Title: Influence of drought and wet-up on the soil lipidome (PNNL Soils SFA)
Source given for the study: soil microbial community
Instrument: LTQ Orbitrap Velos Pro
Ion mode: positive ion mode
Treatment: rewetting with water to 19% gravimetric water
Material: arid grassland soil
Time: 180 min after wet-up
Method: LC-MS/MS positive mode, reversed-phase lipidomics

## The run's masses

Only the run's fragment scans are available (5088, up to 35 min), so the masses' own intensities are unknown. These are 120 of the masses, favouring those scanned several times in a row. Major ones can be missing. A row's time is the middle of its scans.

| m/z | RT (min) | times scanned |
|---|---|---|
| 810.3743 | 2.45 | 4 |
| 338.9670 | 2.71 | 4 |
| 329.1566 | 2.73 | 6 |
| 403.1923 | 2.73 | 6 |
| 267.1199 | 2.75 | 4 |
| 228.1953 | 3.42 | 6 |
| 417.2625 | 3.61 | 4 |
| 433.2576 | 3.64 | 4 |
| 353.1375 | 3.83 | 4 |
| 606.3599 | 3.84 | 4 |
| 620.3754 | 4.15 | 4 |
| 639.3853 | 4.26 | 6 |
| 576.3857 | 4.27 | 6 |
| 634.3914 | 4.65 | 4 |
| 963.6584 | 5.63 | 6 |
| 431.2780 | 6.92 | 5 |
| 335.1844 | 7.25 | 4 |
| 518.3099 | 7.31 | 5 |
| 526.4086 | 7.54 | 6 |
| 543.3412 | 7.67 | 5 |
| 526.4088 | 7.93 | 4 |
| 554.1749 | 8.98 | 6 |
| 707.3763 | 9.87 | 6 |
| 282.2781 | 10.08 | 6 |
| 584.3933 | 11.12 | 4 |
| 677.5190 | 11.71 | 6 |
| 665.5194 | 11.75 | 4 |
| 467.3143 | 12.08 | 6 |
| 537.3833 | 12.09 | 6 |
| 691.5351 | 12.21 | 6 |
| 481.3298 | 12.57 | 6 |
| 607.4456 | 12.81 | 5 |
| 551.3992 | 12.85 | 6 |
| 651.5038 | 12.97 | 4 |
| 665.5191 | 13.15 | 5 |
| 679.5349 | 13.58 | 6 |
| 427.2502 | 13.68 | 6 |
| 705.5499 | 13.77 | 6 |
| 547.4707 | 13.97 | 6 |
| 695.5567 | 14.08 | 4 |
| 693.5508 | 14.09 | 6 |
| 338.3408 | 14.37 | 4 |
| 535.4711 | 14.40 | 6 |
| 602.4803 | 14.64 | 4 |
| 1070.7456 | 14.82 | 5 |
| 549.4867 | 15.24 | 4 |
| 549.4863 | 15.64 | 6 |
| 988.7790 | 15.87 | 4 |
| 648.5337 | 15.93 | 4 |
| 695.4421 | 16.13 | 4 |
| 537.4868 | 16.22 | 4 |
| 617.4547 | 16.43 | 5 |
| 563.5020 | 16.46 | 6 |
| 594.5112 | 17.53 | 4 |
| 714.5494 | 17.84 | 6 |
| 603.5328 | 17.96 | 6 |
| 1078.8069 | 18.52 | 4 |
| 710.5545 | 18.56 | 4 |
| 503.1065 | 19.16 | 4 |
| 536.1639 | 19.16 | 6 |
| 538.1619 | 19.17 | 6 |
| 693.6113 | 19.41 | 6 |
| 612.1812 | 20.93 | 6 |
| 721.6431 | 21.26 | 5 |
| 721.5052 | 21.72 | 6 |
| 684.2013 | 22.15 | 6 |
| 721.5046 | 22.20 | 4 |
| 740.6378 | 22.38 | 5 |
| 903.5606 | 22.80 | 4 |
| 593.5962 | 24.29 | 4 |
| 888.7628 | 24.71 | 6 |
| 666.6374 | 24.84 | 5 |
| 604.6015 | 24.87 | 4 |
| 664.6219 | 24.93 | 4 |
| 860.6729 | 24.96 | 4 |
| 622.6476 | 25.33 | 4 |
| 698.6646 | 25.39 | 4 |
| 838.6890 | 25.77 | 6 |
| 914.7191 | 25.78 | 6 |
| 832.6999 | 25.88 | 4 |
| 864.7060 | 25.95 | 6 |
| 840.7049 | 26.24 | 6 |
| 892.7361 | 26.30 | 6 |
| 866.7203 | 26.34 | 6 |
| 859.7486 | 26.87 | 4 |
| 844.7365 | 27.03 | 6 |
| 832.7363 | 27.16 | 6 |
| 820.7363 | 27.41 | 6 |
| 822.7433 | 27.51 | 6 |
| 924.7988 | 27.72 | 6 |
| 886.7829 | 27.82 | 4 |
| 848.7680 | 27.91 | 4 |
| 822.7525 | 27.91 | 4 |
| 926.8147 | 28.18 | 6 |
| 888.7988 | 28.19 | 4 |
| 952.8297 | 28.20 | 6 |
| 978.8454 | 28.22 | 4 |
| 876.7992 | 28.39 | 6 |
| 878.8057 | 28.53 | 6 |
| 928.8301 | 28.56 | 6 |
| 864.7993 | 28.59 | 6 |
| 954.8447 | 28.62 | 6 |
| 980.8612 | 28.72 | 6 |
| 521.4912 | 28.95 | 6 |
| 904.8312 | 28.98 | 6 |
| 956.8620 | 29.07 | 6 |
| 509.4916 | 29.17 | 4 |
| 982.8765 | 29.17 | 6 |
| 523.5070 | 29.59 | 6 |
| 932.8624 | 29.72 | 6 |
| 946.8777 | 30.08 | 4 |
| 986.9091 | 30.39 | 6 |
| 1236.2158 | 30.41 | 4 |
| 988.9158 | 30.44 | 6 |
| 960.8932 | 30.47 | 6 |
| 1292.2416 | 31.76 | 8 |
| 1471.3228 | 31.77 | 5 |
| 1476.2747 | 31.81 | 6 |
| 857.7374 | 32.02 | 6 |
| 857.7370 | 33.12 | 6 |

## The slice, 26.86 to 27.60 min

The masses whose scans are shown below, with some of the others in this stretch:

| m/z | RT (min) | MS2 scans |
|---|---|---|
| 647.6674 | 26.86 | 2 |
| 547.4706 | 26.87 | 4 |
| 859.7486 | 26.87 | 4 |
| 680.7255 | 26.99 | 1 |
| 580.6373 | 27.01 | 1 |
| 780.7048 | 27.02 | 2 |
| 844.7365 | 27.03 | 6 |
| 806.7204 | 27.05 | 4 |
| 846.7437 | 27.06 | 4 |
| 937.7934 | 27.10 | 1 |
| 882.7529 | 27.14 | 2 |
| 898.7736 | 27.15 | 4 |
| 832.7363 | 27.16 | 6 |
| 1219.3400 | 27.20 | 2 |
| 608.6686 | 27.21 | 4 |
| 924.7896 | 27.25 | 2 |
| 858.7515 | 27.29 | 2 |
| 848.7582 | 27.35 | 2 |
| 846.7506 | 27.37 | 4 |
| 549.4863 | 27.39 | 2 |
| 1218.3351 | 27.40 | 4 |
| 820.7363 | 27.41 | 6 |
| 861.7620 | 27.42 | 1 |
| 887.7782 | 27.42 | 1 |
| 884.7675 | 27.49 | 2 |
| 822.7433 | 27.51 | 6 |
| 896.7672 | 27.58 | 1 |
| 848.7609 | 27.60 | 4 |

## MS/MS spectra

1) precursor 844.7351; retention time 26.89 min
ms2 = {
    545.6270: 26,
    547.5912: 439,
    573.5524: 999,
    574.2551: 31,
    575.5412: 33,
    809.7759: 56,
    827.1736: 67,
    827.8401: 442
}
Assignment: Best ion formula, uncertain: C53H98NO6+. A better scan would help confirm this.

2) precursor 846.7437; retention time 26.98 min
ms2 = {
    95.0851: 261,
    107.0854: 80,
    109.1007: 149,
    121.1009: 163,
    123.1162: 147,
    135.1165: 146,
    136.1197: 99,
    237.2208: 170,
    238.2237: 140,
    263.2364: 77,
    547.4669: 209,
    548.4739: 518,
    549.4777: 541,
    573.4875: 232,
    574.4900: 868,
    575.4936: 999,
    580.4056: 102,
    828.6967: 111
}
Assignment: The ion is C53H98NO6+. What was isolated is the M+2 isotope of that ion.

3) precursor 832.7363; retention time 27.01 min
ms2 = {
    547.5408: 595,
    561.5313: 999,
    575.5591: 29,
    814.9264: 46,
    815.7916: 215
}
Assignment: Best ion formula, uncertain: C52H98NO6+. A better scan would help confirm this.

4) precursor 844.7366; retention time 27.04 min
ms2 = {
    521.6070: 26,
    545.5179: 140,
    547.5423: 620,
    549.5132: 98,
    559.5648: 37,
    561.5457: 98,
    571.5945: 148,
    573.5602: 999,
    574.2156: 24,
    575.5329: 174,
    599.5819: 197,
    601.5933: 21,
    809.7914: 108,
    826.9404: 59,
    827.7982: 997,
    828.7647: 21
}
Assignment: Ion C53H98NO6+, likely [M+NH4]+ of C53H94O6; structure open.
Assigned peaks: 547.5423 C37H71O2+; 573.5602 C39H73O2+

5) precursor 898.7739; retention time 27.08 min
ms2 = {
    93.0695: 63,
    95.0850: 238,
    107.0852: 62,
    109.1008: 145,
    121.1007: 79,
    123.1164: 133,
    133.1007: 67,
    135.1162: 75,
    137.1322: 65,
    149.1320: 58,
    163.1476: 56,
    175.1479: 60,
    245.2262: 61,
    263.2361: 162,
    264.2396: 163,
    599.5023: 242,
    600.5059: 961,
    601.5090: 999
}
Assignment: The ion is C57H102NO6+. What was isolated is the M+2 isotope of that ion.

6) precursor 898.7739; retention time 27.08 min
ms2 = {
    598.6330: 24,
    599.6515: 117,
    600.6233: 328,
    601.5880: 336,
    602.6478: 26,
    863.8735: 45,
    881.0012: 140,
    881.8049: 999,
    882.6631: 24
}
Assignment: Best ion formula, uncertain: C57H102NO6+. What was isolated is the M+2 isotope of that ion.

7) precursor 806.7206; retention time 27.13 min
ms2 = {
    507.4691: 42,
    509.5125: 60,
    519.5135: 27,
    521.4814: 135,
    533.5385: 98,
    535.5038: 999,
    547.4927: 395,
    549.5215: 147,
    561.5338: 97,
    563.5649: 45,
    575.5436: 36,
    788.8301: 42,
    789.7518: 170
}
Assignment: The ion is C50H96NO6+. A better scan would help confirm this.

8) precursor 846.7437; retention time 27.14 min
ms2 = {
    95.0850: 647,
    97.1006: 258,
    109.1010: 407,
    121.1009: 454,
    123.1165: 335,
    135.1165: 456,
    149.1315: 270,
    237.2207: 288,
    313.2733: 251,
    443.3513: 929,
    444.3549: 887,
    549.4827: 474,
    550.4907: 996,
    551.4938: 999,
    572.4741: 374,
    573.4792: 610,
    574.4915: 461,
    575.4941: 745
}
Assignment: Best ion formula, uncertain: C53H98NO6+. What was isolated is the M+2 isotope of that ion.

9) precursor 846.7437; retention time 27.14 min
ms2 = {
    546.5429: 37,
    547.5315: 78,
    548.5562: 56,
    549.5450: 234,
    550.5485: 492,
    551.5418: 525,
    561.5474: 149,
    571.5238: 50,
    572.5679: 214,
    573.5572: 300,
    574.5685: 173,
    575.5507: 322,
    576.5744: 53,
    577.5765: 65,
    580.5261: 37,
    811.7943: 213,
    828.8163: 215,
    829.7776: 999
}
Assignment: Best ion formula, uncertain: C53H98NO6+. What was isolated is the M+2 isotope of that ion.

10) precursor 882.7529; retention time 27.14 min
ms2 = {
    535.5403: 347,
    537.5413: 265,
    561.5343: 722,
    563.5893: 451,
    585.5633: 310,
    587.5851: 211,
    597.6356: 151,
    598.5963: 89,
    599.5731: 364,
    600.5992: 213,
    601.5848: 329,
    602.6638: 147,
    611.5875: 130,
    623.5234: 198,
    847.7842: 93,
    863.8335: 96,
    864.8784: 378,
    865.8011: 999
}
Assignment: Best ion formula, uncertain: C56H100NO6+.

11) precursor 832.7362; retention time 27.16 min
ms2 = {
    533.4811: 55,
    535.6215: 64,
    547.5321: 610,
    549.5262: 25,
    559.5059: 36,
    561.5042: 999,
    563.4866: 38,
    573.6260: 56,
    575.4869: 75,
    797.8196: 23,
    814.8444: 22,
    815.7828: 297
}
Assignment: Best ion formula, uncertain: C52H98NO6+.

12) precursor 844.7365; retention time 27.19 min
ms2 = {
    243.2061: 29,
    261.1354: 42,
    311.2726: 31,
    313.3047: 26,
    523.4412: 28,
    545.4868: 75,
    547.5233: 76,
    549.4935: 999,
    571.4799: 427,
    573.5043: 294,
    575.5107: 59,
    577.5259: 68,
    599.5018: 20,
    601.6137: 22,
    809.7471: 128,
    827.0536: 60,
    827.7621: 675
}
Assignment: The ion is C53H98NO6+.

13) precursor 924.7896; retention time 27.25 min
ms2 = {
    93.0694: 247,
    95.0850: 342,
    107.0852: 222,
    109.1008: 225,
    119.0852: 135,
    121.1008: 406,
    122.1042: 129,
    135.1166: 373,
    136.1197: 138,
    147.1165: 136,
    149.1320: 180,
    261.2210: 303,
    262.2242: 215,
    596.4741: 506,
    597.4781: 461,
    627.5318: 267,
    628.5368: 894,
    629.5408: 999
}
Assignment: The ion is C59H104NO6+. Class: Glycerolipids. What was isolated is the M+2 isotope of that ion.

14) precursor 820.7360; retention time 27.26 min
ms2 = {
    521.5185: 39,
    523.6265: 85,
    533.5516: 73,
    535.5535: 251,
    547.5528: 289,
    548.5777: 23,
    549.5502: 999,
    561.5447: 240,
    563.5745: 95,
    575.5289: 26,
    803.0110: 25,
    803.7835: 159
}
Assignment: The ion is C51H98NO6+. A better scan would help confirm this.

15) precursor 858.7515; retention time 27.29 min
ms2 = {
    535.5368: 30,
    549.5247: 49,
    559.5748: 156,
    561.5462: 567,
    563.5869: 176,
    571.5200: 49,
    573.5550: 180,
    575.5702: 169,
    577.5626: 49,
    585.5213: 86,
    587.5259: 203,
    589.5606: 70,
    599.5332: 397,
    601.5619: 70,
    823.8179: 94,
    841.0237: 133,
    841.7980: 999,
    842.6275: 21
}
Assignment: The ion is C54H100NO6+. A better scan would help confirm this. Much of the strong signal is not assigned to this ion.

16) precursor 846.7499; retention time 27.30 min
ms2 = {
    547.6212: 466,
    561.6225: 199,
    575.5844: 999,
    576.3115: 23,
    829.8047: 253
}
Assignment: Best ion formula, uncertain: C53H100NO6+. A better scan would help confirm this.

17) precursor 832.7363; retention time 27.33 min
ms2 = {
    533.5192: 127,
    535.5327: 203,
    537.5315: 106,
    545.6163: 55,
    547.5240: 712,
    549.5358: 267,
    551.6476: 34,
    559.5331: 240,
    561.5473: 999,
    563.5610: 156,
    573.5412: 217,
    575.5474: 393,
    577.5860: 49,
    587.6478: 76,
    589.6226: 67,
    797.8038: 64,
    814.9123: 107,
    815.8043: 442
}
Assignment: Best ion formula, uncertain: C52H98NO6+.

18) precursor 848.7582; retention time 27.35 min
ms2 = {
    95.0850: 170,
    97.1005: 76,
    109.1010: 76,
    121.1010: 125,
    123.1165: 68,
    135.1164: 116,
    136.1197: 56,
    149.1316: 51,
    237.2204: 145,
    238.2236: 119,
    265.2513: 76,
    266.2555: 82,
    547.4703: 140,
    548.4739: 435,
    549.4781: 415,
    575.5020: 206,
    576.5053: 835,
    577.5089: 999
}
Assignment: Best ion formula, uncertain: C53H100NO6+. What was isolated is the M+2 isotope of that ion.

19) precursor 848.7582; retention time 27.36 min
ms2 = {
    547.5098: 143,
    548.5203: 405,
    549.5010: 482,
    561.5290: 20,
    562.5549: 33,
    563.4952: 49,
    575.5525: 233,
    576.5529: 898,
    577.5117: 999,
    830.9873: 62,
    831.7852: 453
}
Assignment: Best ion formula, uncertain: C53H100NO6+. What was isolated is the M+2 isotope of that ion.

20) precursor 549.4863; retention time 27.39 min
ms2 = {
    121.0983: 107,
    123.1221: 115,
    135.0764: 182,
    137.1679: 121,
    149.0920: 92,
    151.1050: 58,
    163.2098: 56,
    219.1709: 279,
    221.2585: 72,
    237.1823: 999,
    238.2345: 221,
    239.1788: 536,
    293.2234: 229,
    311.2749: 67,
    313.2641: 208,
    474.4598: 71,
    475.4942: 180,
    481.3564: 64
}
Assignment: The ion is C35H65O4+. A better scan would help confirm this.

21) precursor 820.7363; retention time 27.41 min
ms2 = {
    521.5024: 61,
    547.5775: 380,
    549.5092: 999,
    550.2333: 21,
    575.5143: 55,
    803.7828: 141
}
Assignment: Best ion formula, uncertain: C51H98NO6+. Class: Glycerolipids. A better scan would help confirm this.

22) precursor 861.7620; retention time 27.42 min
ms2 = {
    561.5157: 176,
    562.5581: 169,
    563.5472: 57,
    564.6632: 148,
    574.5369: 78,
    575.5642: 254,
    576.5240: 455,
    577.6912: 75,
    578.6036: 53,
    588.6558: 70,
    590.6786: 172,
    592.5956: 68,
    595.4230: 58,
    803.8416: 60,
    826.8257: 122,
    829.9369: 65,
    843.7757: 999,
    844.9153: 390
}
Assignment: Best ion formula, uncertain: C53H101N2O6+. Another ion of the same compound would help confirm this.

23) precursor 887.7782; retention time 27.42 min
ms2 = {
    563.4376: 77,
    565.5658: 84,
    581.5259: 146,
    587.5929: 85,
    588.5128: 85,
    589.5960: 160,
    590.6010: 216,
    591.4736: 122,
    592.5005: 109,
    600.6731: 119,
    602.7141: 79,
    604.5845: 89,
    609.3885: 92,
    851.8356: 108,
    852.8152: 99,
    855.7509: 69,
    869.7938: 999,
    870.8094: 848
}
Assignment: Best ion formula, uncertain: C55H103N2O6+. Another ion of the same compound would help confirm this.

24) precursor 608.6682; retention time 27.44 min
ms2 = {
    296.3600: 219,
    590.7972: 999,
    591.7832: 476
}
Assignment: Best ion formula, uncertain: C41H86NO+. A better scan would help confirm this.

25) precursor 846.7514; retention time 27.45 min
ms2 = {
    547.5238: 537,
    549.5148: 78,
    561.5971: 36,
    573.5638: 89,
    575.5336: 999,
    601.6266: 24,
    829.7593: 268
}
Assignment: The ion is C53H100NO6+. A better scan would help confirm this. Much of the strong signal is not assigned to this ion.

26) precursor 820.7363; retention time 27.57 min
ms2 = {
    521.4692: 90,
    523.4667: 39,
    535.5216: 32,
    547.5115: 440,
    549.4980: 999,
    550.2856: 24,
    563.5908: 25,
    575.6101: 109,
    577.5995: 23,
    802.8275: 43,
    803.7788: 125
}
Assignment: Best ion formula, uncertain: C51H98NO6+.

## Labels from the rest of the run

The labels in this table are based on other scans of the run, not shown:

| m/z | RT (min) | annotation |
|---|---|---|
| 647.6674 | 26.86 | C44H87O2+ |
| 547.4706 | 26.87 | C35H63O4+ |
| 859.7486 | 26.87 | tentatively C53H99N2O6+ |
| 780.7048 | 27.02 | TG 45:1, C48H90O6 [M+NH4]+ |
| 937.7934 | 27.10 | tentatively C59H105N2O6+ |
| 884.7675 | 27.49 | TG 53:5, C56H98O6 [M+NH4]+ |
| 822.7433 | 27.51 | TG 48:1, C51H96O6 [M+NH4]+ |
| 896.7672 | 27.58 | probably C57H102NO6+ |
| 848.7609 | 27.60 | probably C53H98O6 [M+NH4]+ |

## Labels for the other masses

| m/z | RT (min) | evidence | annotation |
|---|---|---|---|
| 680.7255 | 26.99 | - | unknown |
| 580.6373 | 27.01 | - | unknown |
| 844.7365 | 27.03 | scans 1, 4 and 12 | probably C53H94O6 [M+NH4]+ |
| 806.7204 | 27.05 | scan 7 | probably C50H96NO6+ |
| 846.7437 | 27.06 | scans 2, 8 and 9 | perhaps an isotope peak of C53H98NO6+ |
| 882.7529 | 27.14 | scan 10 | tentatively C56H100NO6+ |
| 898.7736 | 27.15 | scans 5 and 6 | perhaps an isotope peak of C57H102NO6+ |
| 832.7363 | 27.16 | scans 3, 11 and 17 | tentatively C52H98NO6+ |
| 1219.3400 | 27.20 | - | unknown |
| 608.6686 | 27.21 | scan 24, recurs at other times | tentatively C41H86NO+ (perhaps background, or a peak's tail) |
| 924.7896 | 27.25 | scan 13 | perhaps an isotope peak of C59H104NO6+ |
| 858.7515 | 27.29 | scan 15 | probably C54H100NO6+ (the spectrum may be mixed) |
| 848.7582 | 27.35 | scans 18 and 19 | perhaps an isotope peak of C53H100NO6+ |
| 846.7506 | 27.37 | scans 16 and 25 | tentatively C53H100NO6+ |
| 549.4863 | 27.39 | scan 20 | probably C35H65O4+ |
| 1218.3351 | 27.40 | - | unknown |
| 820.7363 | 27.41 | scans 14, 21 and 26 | probably C51H98NO6+ |
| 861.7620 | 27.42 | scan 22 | tentatively C53H101N2O6+ |
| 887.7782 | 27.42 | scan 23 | tentatively C55H103N2O6+ |